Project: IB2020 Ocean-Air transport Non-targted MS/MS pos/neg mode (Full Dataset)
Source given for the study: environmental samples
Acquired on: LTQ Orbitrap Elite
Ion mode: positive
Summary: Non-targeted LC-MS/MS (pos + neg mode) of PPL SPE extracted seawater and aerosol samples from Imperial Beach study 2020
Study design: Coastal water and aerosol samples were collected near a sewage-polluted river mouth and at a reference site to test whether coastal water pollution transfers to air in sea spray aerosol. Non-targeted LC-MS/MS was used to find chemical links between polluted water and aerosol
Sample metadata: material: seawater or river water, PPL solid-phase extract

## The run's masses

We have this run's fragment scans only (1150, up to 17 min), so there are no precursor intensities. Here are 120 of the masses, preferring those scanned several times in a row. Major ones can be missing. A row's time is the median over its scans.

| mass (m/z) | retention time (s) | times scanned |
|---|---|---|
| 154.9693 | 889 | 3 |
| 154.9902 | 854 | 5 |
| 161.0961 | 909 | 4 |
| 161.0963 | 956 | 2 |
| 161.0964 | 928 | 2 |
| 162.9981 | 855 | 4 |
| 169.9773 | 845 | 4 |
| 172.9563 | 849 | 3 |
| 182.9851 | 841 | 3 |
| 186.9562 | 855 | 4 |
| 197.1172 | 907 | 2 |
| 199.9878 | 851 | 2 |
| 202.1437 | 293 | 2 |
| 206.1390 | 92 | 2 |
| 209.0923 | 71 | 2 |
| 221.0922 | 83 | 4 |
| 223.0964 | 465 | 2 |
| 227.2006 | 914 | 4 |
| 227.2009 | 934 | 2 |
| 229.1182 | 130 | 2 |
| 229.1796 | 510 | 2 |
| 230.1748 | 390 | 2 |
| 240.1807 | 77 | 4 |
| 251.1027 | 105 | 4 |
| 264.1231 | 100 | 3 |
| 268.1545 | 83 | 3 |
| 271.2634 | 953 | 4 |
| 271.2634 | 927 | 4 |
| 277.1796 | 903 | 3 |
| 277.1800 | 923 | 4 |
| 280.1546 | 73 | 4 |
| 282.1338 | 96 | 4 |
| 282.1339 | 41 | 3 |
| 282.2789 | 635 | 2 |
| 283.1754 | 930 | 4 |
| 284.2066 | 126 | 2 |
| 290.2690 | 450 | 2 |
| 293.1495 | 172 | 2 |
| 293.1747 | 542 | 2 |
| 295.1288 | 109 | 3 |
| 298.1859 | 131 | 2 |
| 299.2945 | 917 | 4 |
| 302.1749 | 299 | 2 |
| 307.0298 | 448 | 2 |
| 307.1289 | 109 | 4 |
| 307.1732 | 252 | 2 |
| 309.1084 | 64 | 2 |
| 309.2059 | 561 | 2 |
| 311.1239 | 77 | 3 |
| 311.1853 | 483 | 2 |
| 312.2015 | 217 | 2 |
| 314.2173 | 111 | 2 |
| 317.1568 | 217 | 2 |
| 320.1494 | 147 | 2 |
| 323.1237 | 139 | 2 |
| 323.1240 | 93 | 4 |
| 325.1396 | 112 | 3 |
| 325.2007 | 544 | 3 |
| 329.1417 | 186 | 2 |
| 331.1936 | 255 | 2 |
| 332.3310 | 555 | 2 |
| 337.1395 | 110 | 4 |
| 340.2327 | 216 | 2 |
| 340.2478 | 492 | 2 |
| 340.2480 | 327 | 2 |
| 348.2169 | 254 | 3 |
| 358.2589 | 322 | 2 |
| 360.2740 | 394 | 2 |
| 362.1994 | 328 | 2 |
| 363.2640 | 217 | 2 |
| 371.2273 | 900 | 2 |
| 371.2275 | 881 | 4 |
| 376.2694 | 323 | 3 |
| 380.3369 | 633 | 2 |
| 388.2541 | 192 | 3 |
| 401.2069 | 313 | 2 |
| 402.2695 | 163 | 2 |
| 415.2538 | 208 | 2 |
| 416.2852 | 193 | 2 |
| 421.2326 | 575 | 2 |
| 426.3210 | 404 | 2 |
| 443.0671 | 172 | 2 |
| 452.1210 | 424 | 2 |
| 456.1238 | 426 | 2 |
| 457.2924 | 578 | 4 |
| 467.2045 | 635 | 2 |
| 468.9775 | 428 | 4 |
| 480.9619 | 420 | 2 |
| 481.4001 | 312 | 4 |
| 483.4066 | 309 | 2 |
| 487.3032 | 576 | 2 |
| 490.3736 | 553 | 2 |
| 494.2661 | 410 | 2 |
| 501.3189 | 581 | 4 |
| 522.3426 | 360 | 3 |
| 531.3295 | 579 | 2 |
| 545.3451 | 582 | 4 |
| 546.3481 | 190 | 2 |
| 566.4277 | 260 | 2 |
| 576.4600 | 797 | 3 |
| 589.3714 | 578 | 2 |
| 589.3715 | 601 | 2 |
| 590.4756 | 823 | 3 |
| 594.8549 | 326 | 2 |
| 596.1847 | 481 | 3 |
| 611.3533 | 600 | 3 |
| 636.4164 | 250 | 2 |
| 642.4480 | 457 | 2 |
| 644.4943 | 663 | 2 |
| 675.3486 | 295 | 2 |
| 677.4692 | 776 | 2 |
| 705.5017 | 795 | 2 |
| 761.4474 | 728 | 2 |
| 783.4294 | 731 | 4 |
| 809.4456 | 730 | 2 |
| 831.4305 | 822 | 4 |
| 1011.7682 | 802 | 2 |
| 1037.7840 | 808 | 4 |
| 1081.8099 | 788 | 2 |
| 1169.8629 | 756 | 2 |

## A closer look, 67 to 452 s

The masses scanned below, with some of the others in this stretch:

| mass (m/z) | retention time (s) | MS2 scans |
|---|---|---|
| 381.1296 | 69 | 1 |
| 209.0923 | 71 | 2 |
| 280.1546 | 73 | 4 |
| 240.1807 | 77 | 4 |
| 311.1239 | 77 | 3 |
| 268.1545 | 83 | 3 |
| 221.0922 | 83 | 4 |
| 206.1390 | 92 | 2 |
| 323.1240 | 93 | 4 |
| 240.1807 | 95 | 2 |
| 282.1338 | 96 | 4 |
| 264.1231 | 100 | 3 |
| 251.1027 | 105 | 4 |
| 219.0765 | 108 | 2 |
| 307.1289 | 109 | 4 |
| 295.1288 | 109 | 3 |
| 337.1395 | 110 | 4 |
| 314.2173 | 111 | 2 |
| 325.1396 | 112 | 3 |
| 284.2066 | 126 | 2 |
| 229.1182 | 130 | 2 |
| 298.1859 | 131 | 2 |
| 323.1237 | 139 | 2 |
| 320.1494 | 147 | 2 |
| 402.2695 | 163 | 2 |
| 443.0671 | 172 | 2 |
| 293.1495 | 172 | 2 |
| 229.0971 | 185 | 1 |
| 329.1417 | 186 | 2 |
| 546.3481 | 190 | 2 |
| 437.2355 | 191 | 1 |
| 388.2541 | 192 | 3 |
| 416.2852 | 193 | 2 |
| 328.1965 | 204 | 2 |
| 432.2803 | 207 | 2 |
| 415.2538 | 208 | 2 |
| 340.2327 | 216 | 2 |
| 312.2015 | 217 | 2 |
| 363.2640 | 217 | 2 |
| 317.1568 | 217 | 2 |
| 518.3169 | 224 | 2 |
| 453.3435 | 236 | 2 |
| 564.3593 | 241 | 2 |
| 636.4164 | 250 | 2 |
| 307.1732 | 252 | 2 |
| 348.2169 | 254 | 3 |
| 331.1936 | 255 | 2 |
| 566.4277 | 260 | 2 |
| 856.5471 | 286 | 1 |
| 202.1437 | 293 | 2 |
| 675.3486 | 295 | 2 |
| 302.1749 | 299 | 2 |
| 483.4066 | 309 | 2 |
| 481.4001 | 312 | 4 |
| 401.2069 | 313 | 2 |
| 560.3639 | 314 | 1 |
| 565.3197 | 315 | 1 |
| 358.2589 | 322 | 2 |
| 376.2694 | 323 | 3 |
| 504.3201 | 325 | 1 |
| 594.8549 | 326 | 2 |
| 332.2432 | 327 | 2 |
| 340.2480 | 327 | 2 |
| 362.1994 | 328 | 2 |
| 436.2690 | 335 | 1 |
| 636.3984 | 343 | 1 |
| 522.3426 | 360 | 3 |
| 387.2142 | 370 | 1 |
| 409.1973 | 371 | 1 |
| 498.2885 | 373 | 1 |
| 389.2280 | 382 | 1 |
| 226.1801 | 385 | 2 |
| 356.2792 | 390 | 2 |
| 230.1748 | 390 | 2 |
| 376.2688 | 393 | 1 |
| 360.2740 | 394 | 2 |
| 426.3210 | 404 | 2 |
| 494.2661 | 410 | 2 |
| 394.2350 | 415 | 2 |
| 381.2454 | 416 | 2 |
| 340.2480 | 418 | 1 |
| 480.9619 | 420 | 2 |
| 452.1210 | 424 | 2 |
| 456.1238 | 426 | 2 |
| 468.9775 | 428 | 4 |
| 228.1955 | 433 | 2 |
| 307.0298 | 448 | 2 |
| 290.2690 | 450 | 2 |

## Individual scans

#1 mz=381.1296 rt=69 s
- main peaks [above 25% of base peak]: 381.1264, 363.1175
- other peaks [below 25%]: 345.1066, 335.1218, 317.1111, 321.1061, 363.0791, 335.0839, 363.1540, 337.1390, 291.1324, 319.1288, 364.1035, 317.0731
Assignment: Likely metal adduct ion. Confidence 0.64.

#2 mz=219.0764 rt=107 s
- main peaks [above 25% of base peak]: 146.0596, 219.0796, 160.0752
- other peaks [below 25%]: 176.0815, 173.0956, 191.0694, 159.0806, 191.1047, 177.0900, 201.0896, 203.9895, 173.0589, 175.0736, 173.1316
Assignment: Likely formula C11H10N2O3 ([M+H]+, ion C11H11N2O3+). Confidence 0.77.
Fragment ions:
- m/z 146.0596 C9H8NO+ (loss of C2H3NO2)
- m/z 160.0752 C10H10NO+ (loss of CHNO2)

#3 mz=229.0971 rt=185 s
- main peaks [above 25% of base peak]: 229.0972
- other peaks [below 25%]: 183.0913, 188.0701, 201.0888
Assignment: Likely formula C13H12N2O2 ([M+H]+, ion C13H13N2O2+). Confidence 0.89.
Fragment ions:
- m/z 183.0913 C12H11N2+ (loss of CH2O2)
- m/z 188.0701 C11H10NO2+ (loss of C2H3N)
- m/z 229.0972 C13H13N2O2+ (precursor)
Chance of each structure for C13H12N2O2 [M+H]+:
- CC1=NC(C(=O)O)Cc2c1[nH]c1ccccc21, p=0.08
- 1,4,10,10a-tetrahydrophenazine-1-carboxylic acid, O=C(O)C1C=CCC2=Nc3ccccc3NC21, p=0.04
- none of these, p=0.88

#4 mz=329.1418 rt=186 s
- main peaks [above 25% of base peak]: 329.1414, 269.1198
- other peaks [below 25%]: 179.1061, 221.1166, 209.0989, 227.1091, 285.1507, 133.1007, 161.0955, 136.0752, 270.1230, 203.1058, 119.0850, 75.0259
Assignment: Precursor loses CO2 to 285.1507, C2H4O2 to 269.1198. Tentative formulas, best first: C16H25O5S+ 0.79. If C16H25O5S+: peaks explained: 285.1507 C15H25O3S+, 269.1198 C14H21O3S+, 227.1091 C12H19O2S+, 221.1166 C13H17O3+, 209.0989 C12H17OS+, 203.1058 C13H15O2+, 179.1061 C11H15O2+, 161.0955 C11H13O+, 133.1007 C10H13+, 119.0850 C9H11+, 75.0259 C3H7S+. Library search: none.

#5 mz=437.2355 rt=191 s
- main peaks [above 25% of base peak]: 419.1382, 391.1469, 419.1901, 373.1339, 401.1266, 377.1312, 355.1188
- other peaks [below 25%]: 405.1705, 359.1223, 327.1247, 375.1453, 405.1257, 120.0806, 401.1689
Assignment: Fragments with one fitting formula: 120.0806 C8H10N+. Possible markers: 120.0806 (phenylalanine immonium). No confident formula. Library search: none.

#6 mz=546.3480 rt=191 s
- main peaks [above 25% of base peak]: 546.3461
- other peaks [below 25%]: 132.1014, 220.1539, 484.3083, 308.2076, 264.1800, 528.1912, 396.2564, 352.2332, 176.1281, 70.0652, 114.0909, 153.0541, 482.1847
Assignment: Tentatively NCCOCCOCCOCCOCCOCCOCCOCCOCCOCCOCCOCCO (C24H51NO12, [M+H]+). Confidence 0.70. Likely class: Organooxygen compounds.
Fragment ions:
- m/z 70.0652 C4H8N+
- m/z 114.0909 C6H12NO+
- m/z 132.1014 C6H14NO2+
- m/z 153.0541 C8H9O3+
- m/z 176.1281 C8H18NO3+
- m/z 220.1539 C10H22NO4+
- m/z 264.1800 C12H26NO5+
- m/z 396.2564 C18H38NO8+ (loss of C6H14O4)
- m/z 484.3083 C22H46NO10+ (loss of C2H6O2)
- m/z 546.3461 C24H52NO12+ (precursor)
Chance of each structure for C24H51NO12 [M+H]+:
- NCCOCCOCCOCCOCCOCCOCCOCCOCCOCCOCCOCCO, p=0.70
- none of these, p=0.30

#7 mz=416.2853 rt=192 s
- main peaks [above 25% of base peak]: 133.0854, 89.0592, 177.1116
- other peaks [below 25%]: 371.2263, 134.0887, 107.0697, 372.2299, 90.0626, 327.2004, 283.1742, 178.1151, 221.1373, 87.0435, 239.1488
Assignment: Likely formula C18H38O9 ([M+NH4]+, ion C18H42NO9+). Confidence 0.84.
Fragment ions:
- m/z 89.0592 C4H9O2+
- m/z 107.0697 C4H11O3+
- m/z 133.0854 C6H13O3+
- m/z 177.1116 C8H17O4+
- m/z 327.2004 C14H31O8+ (loss of C4H11NO)
- m/z 371.2263 C16H35O9+ (loss of C2H7N)
Chance of each structure for C18H38O9 [M+NH4]+:
- 3,6,9,12,15,18,21,24-octaoxahexacosan-1-ol, CCOCCOCCOCCOCCOCCOCCOCCOCCO, p=0.41
- none of these, p=0.59

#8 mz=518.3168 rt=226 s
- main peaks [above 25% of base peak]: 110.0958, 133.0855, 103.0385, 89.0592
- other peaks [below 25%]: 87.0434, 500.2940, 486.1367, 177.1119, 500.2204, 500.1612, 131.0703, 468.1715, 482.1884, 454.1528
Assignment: Composition C22H48NO12+; not identified further. This scan alone may not settle the call. Confidence 0.92.
Fragment ions:
- m/z 87.0434 C4H7O2+
- m/z 89.0592 C4H9O2+
- m/z 103.0385 C4H7O3+
- m/z 131.0703 C6H11O3+
- m/z 133.0855 C6H13O3+
- m/z 177.1119 C8H17O4+

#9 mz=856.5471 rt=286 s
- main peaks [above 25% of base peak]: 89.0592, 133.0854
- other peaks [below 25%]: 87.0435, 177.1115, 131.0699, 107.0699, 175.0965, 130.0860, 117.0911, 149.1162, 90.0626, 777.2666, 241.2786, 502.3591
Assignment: Best ion formula, uncertain: C38H82NO19+. Confidence 0.66.
Fragment ions:
- m/z 87.0435 C4H7O2+
- m/z 89.0592 C4H9O2+
- m/z 107.0699 C4H11O3+
- m/z 131.0699 C6H11O3+
- m/z 133.0854 C6H13O3+
- m/z 175.0965 C8H15O4+
- m/z 177.1115 C8H17O4+
Chance of each structure for C38H78O19 [M+NH4]+:
- CCC(CO)(COCCOCCOCCOCCOCCOCCOCCOCCO)COCCOCCOCCOCCOCCOCCOCCOCCO (in silico), p=0.08
- OCCOCCOCCOCCOCCOCCOCCOCCOCCCCOCCOCCOCCOCCOCCOCCOCCOCCOCCO, p=0.04
- none of these, p=0.88

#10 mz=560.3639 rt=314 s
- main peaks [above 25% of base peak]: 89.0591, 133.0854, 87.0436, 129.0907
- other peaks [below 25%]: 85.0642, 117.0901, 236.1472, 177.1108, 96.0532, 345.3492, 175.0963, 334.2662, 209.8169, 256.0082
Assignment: Tentatively C=CCOCCOCCOCCOCCOCCOCCOCCOCCOCCOCCOCCO (C25H50O12, [M+NH4]+). Confidence 0.58.
Fragment ions:
- m/z 85.0642 C5H9O+
- m/z 87.0436 C4H7O2+
- m/z 89.0591 C4H9O2+
- m/z 117.0901 C6H13O2+
- m/z 129.0907 C7H13O2+
- m/z 133.0854 C6H13O3+
- m/z 175.0963 C8H15O4+
- m/z 177.1108 C8H17O4+
Chance of each structure for C25H50O12 [M+NH4]+:
- C=CCOCCOCCOCCOCCOCCOCCOCCOCCOCCOCCOCCO, p=0.58
- none of these, p=0.42

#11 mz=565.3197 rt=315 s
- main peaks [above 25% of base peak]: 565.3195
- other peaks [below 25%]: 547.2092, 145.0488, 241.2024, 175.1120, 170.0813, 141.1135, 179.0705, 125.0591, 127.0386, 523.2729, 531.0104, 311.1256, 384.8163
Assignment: Elutes with scan 10, and together they fit one molecule, C25H50O12, as [M+NH4]+ there and [M+Na]+ here. That would make the ion C25H50NaO12+.

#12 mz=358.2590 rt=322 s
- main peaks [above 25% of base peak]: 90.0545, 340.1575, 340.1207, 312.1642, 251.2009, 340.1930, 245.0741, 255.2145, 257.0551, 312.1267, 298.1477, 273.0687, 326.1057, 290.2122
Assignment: Best ion formula, uncertain: C19H36NO5+.

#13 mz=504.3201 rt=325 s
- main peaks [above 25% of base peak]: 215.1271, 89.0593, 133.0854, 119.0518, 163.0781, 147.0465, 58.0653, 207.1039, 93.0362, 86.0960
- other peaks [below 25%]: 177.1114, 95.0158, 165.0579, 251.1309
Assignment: Fragments with one fitting formula: 133.0854 C6H13O3+, 89.0593 C4H9O2+, 86.0960 C5H12N+, 58.0653 C3H8N+. Possible markers: 133.0854 (polyethylene glycol unit), 89.0593 (polyethylene glycol unit), 86.0960 (leucine or isoleucine immonium). No confident formula. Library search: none.

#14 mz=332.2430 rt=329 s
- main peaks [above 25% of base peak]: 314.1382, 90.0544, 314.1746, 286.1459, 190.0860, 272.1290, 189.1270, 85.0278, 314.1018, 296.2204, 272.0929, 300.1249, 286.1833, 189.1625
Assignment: Precursor loses 2 H2O to 296.2204. Fragments with one fitting formula: 90.0544 C3H8NO2+, 85.0278 C4H5O2+. No confident formula. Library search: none.

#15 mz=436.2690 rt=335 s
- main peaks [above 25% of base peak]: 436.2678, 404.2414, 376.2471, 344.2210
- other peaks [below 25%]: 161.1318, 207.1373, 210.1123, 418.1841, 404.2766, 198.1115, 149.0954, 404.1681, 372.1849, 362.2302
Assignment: Likely formula C24H37NO6 ([M+H]+, ion C24H38NO6+). Confidence 0.84.
Fragment ions:
- m/z 149.0954 C10H13O+
- m/z 161.1318 C12H17+
- m/z 198.1115 C10H16NO3+
- m/z 207.1373 C13H19O2+
- m/z 210.1123 C11H16NO3+
- m/z 344.2210 C21H30NO3+ (loss of C3H8O3)
- m/z 376.2471 C22H34NO4+ (loss of C2H4O2)
- m/z 404.2414 C23H34NO5+ (loss of CH4O)
- m/z 436.2678 C24H38NO6+ (precursor)

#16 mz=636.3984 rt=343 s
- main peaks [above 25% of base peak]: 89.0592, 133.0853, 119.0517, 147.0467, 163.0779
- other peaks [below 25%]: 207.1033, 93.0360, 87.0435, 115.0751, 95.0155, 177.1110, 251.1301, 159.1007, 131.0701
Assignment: Fragments with one fitting formula: 159.1007 C8H15O3+, 133.0853 C6H13O3+, 131.0701 C6H11O3+, 115.0751 C6H11O2+, 89.0592 C4H9O2+, 87.0435 C4H7O2+. Possible markers: 133.0853 (polyethylene glycol unit), 89.0592 (polyethylene glycol unit). No confident formula. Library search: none.

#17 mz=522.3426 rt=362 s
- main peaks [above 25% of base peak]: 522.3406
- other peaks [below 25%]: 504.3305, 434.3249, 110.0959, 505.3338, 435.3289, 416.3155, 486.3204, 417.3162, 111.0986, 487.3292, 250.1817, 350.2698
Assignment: Best ion formula, uncertain: C29H48NO7+. Confidence 0.70.
Fragment ions:
- m/z 110.0959 C7H12N+
- m/z 416.3155 C26H42NO3+ (loss of C3H6O4)
- m/z 434.3249 C26H44NO4+ (loss of C3H4O3)
- m/z 486.3204 C29H44NO5+ (loss of 2 H2O)
- m/z 504.3305 C29H46NO6+ (loss of H2O)
- m/z 522.3406 C29H48NO7+ (precursor)

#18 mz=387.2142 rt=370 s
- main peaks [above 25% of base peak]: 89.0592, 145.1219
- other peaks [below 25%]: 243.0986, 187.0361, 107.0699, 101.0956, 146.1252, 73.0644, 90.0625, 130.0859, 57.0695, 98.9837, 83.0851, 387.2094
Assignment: Tentatively bis[2-(2-butoxyethoxy)ethyl] hydrogen phosphate, CCCCOCCOCCOP(=O)(O)OCCOCCOCCCC (C16H35O8P, [M+H]+). Confidence 0.69.
Fragment ions:
- m/z 73.0644 C4H9O+
- m/z 89.0592 C4H9O2+
- m/z 101.0956 C6H13O+
- m/z 107.0699 C4H11O3+
- m/z 145.1219 C8H17O2+
- m/z 187.0361 C4H12O6P+
- m/z 243.0986 C8H20O6P+ (loss of C8H16O2)
- m/z 387.2094 C16H36O8P+ (precursor)
Chance of each structure for C16H35O8P [M+H]+:
- bis[2-(2-butoxyethoxy)ethyl] hydrogen phosphate, CCCCOCCOCCOP(=O)(O)OCCOCCOCCCC, p=0.69
- none of these, p=0.31

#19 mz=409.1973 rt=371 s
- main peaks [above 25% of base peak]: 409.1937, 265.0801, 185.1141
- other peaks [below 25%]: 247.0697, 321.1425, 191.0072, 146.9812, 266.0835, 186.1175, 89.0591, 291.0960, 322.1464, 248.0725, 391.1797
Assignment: Comes out with scan 18, and the two masses fit one molecule, C16H35O8P, as [M+H]+ there and [M+Na]+ here. Tentatively bis[2-(2-butoxyethoxy)ethyl] hydrogen phosphate, CCCCOCCOCCOP(=O)(O)OCCOCCOCCCC (C16H35O8P, [M+Na]+). Confidence 0.69.
Fragment ions:
- m/z 89.0591 C4H9O2+
- m/z 146.9812 C2H5NaO4P+
- m/z 185.1141 C8H18NaO3+
- m/z 191.0072 C4H9NaO5P+
- m/z 247.0697 C8H17NaO5P+ (loss of C8H18O3)
- m/z 265.0801 C8H19NaO6P+ (loss of C8H16O2)
- m/z 291.0960 C10H21NaO6P+ (loss of C6H14O2)
- m/z 321.1425 C12H27NaO6P+ (loss of C4H8O2)
- m/z 409.1937 C16H35NaO8P+ (precursor)
Chance of each structure for C16H35O8P [M+Na]+:
- bis[2-(2-butoxyethoxy)ethyl] hydrogen phosphate, CCCCOCCOCCOP(=O)(O)OCCOCCOCCCC, p=0.69
- none of these, p=0.31

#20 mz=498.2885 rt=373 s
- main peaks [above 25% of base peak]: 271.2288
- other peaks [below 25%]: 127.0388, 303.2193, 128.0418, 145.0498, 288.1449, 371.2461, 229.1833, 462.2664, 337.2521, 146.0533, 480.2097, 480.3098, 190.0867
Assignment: Best ion formula, uncertain: C26H44NO6S+. Confidence 0.58. Likely class: Steroids and steroid derivatives.
Fragment ions:
- m/z 127.0388 C6H7O3+
- m/z 145.0498 C6H9O4+
- m/z 271.2288 C19H29N+•
- m/z 337.2521 C24H33O+
- m/z 462.2664 C26H40NO4S+ (loss of 2 H2O)

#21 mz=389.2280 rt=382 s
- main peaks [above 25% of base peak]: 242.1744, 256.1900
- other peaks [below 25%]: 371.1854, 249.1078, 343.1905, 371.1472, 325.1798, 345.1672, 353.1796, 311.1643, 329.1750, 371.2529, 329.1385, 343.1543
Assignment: [M+H]+ of C18H32N2O7; a weak lead is CCCCCCCCCC(=O)NC(CO)C(=O)NC(CCC(=O)O)C(=O)O or something close to it. Confidence 0.51. Likely class: Carboxylic acids and derivatives.
Fragment ions:
- m/z 242.1744 C13H24NO3+ (loss of C5H9NO4)
- m/z 256.1900 C14H26NO3+ (loss of C4H7NO4)

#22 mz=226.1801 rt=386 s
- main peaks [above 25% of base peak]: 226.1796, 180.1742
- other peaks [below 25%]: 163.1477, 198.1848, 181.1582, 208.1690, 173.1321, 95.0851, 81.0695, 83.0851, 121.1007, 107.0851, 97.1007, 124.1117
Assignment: Composition C13H24NO2+; not identified further. Confidence 1.00.
Fragment ions:
- m/z 81.0695 C6H9+ (loss of C7H15NO2)
- m/z 83.0851 C6H11+ (loss of C7H13NO2)
- m/z 95.0851 C7H11+ (loss of C6H13NO2)
- m/z 97.1007 C7H13+ (loss of C6H11NO2)
- m/z 107.0851 C8H11+ (loss of C5H13NO2)
- m/z 121.1007 C9H13+ (loss of C4H11NO2)
- m/z 124.1117 C8H14N+ (loss of C5H10O2)
- m/z 163.1477 C12H19+ (loss of CH5NO2)
- m/z 173.1321 C13H17+ (loss of 2 H2O + NH3)
- m/z 180.1742 C12H22N+ (loss of CH2O2)
- m/z 181.1582 C12H21O+ (loss of CH3NO)
- m/z 198.1848 C12H24NO+ (loss of CO)
- m/z 208.1690 C13H22NO+ (loss of H2O)
- m/z 226.1796 C13H24NO2+ (precursor)

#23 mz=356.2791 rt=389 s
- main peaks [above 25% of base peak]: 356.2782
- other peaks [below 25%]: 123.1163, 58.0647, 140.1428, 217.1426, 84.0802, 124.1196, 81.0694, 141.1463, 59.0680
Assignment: Composition C20H38NO4+; not identified further. Confidence 1.00.
Fragment ions:
- m/z 58.0647 C3H8N+
- m/z 81.0694 C6H9+
- m/z 84.0802 C5H10N+
- m/z 123.1163 C9H15+
- m/z 140.1428 C9H18N+
- m/z 217.1426 C11H21O4+ (loss of C9H17N)
- m/z 356.2782 C20H38NO4+ (precursor)

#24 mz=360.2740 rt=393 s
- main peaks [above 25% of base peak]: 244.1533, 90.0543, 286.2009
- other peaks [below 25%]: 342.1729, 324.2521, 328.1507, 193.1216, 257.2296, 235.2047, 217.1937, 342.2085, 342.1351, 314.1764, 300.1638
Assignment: Likely formula C19H37NO5 ([M+H]+, ion C19H38NO5+). Confidence 0.93.
Fragment ions:
- m/z 90.0543 C3H8NO2+
- m/z 193.1216 C12H17O2+
- m/z 217.1937 C16H25+
- m/z 235.2047 C16H27O+
- m/z 244.1533 C12H22NO4+ (loss of C7H16O)
- m/z 286.2009 C15H28NO4+ (loss of C4H10O)
- m/z 324.2521 C19H34NO3+ (loss of 2 H2O)

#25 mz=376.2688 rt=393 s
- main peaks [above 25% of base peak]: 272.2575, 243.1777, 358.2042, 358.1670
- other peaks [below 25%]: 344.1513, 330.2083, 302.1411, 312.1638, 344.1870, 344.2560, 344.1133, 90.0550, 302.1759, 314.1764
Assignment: Best ion formula, uncertain: C19H38NO6+. This scan alone may not settle the call.

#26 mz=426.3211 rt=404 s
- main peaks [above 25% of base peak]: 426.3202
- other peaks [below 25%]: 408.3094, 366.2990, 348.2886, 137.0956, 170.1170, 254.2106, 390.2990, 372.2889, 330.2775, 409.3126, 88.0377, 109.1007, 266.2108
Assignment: Likely formula C24H43NO5 ([M+H]+, ion C24H44NO5+). Confidence 0.75.
Fragment ions:
- m/z 109.1007 C8H13+
- m/z 137.0956 C9H13O+
- m/z 170.1170 C9H16NO2+
- m/z 254.2106 C15H28NO2+ (loss of C9H16O3)
- m/z 266.2108 C16H28NO2+ (loss of C8H16O3)
- m/z 330.2775 C22H36NO+
- m/z 348.2886 C22H38NO2+ (loss of C2H6O3)
- m/z 366.2990 C22H40NO3+ (loss of C2H4O2)
- m/z 372.2889 C24H38NO2+ (loss of 3 H2O)
- m/z 390.2990 C24H40NO3+ (loss of 2 H2O)
- m/z 408.3094 C24H42NO4+ (loss of H2O)
- m/z 426.3202 C24H44NO5+ (precursor)

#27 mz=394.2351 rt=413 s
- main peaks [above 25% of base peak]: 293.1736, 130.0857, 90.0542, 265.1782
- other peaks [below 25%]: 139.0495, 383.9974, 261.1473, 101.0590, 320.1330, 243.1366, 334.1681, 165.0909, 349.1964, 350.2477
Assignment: Fragments with one fitting formula: 165.0909 C10H13O2+, 139.0495 C6H7N2O2+, 130.0857 C6H12NO2+, 101.0590 C5H9O2+, 90.0542 C3H8NO2+. Tentative formulas, best first: C18H37NO6P+ 0.22. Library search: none.

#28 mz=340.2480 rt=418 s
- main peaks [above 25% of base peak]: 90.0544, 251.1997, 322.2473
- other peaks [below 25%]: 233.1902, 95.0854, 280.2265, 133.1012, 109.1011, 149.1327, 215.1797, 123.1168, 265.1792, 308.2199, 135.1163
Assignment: Tentatively the lipid FA 16:2;O amide of alanine (C19H33NO4, [M+H]+). Confidence 0.64.
Fragment ions:
- m/z 90.0544 C3H8NO2+
- m/z 95.0854 C7H11+
- m/z 109.1011 C8H13+
- m/z 123.1168 C9H15+
- m/z 133.1012 C10H13+
- m/z 135.1163 C10H15+
- m/z 149.1327 C11H17+ (loss of C8H17NO4)
- m/z 251.1997 C16H27O2+ (loss of C3H7NO2)
- m/z 265.1792 C16H25O3+ (loss of C3H9NO)
- m/z 280.2265 C17H30NO2+ (loss of C2H4O2)
- m/z 308.2199 C18H30NO3+ (loss of CH4O)

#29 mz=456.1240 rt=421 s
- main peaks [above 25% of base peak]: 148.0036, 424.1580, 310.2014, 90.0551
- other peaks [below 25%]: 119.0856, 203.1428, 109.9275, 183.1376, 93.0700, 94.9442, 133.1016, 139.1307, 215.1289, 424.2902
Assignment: Fragments with one fitting formula: 119.0856 C9H11+, 93.0700 C7H9+, 90.0551 C3H8NO2+. No confident formula. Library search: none.

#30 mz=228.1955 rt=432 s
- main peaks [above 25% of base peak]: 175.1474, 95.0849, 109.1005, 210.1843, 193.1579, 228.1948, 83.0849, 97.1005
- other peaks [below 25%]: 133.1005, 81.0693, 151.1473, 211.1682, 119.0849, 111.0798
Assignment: Composition C13H26NO2+; not identified further. Confidence 1.00.
Fragment ions:
- m/z 81.0693 C6H9+ (loss of C7H17NO2)
- m/z 83.0849 C6H11+ (loss of C7H15NO2)
- m/z 95.0849 C7H11+ (loss of C6H15NO2)
- m/z 97.1005 C7H13+ (loss of C6H13NO2)
- m/z 109.1005 C8H13+ (loss of C5H13NO2)
- m/z 111.0798 C7H11O+ (loss of C6H15NO)
- m/z 119.0849 C9H11+
- m/z 133.1005 C10H13+
- m/z 151.1473 C11H19+ (loss of C2H7NO2)
- m/z 175.1474 C13H19+ (loss of 2 H2O + NH3)
- m/z 193.1579 C13H21O+ (loss of H2O + NH3)
- m/z 210.1843 C13H24NO+ (loss of H2O)
- m/z 211.1682 C13H23O2+ (loss of NH3)
- m/z 228.1948 C13H26NO2+ (precursor)

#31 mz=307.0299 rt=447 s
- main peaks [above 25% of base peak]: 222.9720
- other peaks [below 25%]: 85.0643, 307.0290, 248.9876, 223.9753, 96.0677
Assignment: Ion C14H12ClN2O2S+; neutral C14H11ClN2O2S, RDBE 10; structure open.
Fragment ions:
- m/z 222.9720 C9H4ClN2OS+ (loss of C5H8O)
- m/z 248.9876 C11H6ClN2OS+ (loss of C3H6O)
- m/z 307.0290 C14H12ClN2O2S+ (precursor)

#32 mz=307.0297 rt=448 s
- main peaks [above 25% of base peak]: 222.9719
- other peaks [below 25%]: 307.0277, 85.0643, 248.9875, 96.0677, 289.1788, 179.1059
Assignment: Tentative formulas, best first: C14H12ClN2O2S+ 0.89. Top candidate: [M+H]+ of C14H11ClN2O2S. If C14H12ClN2O2S+: fragments: 248.9875 C11H6ClN2OS+, 222.9719 C9H4ClN2OS+. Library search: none.

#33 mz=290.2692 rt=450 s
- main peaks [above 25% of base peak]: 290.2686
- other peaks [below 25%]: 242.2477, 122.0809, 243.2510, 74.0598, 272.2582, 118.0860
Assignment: Likely formula C16H35NO3 ([M+H]+, ion C16H36NO3+). Confidence 0.79.
Fragment ions:
- m/z 74.0598 C3H8NO+
- m/z 118.0860 C5H12NO2+ (loss of C11H24O)
- m/z 122.0809 C4H12NO3+ (loss of C12H24)
- m/z 242.2477 C15H32NO+ (loss of CH4O2)
- m/z 272.2582 C16H34NO2+ (loss of H2O)
- m/z 290.2686 C16H36NO3+ (precursor)
Chance of each structure for C16H35NO3 [M+H]+:
- N,N-bis(2-hydroxyethyl)dodecan-1-amine oxide, CCCCCCCCCCCC[N+]([O-])(CCO)CCO, p=0.46
- none of these, p=0.54

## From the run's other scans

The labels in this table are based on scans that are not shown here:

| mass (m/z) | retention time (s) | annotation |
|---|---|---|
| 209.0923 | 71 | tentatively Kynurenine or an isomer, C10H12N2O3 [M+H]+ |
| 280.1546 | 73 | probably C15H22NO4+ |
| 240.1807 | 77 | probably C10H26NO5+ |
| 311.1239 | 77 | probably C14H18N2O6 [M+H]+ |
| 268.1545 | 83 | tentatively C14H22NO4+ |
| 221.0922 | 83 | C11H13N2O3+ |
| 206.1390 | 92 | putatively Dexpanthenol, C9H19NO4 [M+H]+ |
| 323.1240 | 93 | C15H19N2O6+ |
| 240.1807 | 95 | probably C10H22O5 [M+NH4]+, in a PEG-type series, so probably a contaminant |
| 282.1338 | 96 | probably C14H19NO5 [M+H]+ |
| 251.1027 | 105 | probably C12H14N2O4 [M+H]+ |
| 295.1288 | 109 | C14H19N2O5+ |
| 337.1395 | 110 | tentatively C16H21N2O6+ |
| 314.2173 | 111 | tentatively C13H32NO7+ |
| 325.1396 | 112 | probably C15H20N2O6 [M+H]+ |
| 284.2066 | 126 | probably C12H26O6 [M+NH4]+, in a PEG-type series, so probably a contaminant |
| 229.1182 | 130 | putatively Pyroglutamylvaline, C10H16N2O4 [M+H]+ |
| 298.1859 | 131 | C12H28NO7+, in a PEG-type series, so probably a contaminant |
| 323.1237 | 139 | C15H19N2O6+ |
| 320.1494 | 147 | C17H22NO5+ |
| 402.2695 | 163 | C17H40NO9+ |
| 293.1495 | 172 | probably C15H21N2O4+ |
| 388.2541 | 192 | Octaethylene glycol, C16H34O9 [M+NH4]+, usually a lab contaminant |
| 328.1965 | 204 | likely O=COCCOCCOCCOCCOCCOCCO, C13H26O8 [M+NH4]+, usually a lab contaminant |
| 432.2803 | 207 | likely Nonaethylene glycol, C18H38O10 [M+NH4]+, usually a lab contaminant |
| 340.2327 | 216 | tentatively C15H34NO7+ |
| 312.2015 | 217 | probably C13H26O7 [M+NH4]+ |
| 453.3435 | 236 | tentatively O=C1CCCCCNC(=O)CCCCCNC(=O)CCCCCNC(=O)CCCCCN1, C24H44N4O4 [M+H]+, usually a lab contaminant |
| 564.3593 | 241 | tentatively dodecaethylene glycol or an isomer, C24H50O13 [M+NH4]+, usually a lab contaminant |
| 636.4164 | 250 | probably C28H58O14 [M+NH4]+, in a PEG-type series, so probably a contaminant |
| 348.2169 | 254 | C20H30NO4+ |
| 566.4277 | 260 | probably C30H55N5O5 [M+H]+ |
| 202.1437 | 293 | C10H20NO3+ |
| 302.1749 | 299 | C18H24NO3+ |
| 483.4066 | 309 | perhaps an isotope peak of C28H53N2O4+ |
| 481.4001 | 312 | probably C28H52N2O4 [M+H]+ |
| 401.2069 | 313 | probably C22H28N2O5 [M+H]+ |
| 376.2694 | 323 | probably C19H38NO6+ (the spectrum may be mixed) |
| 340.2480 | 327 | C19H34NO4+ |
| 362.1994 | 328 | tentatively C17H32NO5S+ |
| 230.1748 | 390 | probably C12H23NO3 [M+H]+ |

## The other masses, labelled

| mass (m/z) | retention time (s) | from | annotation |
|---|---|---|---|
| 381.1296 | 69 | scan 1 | probably a metal adduct ion |
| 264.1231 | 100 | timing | probably [M+H-H2O]+ of the molecule that gives 282.1338 (C14H19NO5) |
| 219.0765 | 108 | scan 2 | probably C11H10N2O3 [M+H]+ |
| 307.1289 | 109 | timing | probably [M+H-H2O]+ of the molecule that gives 325.1396 (C15H20N2O6) |
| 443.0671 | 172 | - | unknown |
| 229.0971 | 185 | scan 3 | probably C13H12N2O2 [M+H]+ |
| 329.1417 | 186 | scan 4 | unknown |
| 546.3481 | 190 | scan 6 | tentatively NCCOCCOCCOCCOCCOCCOCCOCCOCCOCCOCCOCCO, C24H51NO12 [M+H]+, usually a lab contaminant |
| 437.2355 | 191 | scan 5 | unknown |
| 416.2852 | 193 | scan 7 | probably C18H38O9 [M+NH4]+, in a PEG-type series, so probably a contaminant |
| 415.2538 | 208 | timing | probably [M+H]+ of the molecule that gives 432.2803 (likely Nonaethylene glycol), usually a lab contaminant |
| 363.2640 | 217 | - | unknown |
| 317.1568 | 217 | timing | probably [M+Na]+ of the molecule that gives 312.2015 (C13H26O7) |
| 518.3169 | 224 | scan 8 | probably C22H48NO12+, in a PEG-type series, so probably a contaminant |
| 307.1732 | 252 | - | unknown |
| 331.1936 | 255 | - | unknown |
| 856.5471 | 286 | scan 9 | tentatively C38H82NO19+, in a PEG-type series, so probably a contaminant |
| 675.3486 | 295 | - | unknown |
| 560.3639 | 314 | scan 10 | tentatively C=CCOCCOCCOCCOCCOCCOCCOCCOCCOCCOCCOCCO, C25H50O12 [M+NH4]+, usually a lab contaminant |
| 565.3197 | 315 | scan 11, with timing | probably [M+Na]+ of the molecule that gives 560.3639 (tentatively C=CCOCCOCCOCCOCCOCCOCCOCCOCCOCCOCCOCCO), usually a lab contaminant |
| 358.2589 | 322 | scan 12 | tentatively C19H36NO5+ |
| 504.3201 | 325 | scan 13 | unknown |
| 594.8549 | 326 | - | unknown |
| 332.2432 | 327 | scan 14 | unknown |
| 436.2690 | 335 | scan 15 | probably C24H37NO6 [M+H]+ |
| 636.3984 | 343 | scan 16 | unknown |
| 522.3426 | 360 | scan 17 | tentatively C29H48NO7+ |
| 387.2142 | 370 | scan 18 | tentatively bis[2-(2-butoxyethoxy)ethyl] hydrogen phosphate, C16H35O8P [M+H]+, usually a lab contaminant |
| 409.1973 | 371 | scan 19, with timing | probably [M+Na]+ of the molecule that gives 387.2142 (C16H35O8P), usually a lab contaminant |
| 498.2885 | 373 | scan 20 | tentatively C26H44NO6S+ |
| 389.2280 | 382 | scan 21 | tentatively CCCCCCCCCC(=O)NC(CO)C(=O)NC(CCC(=O)O)C(=O)O or an isomer, C18H32N2O7 [M+H]+ |
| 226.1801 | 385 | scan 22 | C13H24NO2+ |
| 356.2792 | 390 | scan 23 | C20H38NO4+ |
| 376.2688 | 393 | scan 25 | tentatively C19H38NO6+ |
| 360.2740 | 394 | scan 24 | probably C19H37NO5 [M+H]+ |
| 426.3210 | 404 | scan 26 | probably C24H43NO5 [M+H]+ |
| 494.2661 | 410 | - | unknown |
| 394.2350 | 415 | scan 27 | unknown |
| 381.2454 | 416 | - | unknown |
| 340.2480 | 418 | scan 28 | tentatively FA 16:2;O amide of alanine, C19H33NO4 [M+H]+ |
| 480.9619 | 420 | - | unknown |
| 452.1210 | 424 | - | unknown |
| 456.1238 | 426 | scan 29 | unknown |
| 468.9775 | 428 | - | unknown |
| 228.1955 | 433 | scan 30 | C13H26NO2+ |
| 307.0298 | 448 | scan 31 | C14H12ClN2O2S+ |
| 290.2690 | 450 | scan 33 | probably C16H35NO3 [M+H]+ |

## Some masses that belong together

- At 96 s, 2 masses probably come from one molecule, C14H19NO5: 282.1338 [M+H]+ and 264.1231 [M+H-H2O]+.
- At 112 s, 2 masses probably come from one molecule, C15H20N2O6: 325.1396 [M+H]+ and 307.1289 [M+H-H2O]+.
- At 207 s, 2 masses probably come from one molecule, likely Nonaethylene glycol (C18H38O10), usually a lab contaminant: 432.2803 [M+NH4]+ and 415.2538 [M+H]+.
- At 217 s, 2 masses probably come from one molecule, C13H26O7: 312.2015 [M+NH4]+ and 317.1568 [M+Na]+.
- At 314 s, 2 masses probably come from one molecule, tentatively C=CCOCCOCCOCCOCCOCCOCCOCCOCCOCCOCCOCCO (C25H50O12), usually a lab contaminant: 560.3639 [M+NH4]+ and 565.3197 [M+Na]+.
- At 370 s, 2 masses probably come from one molecule, tentatively bis[2-(2-butoxyethoxy)ethyl] hydrogen phosphate (C16H35O8P), usually a lab contaminant: 387.2142 [M+H]+ and 409.1973 [M+Na]+.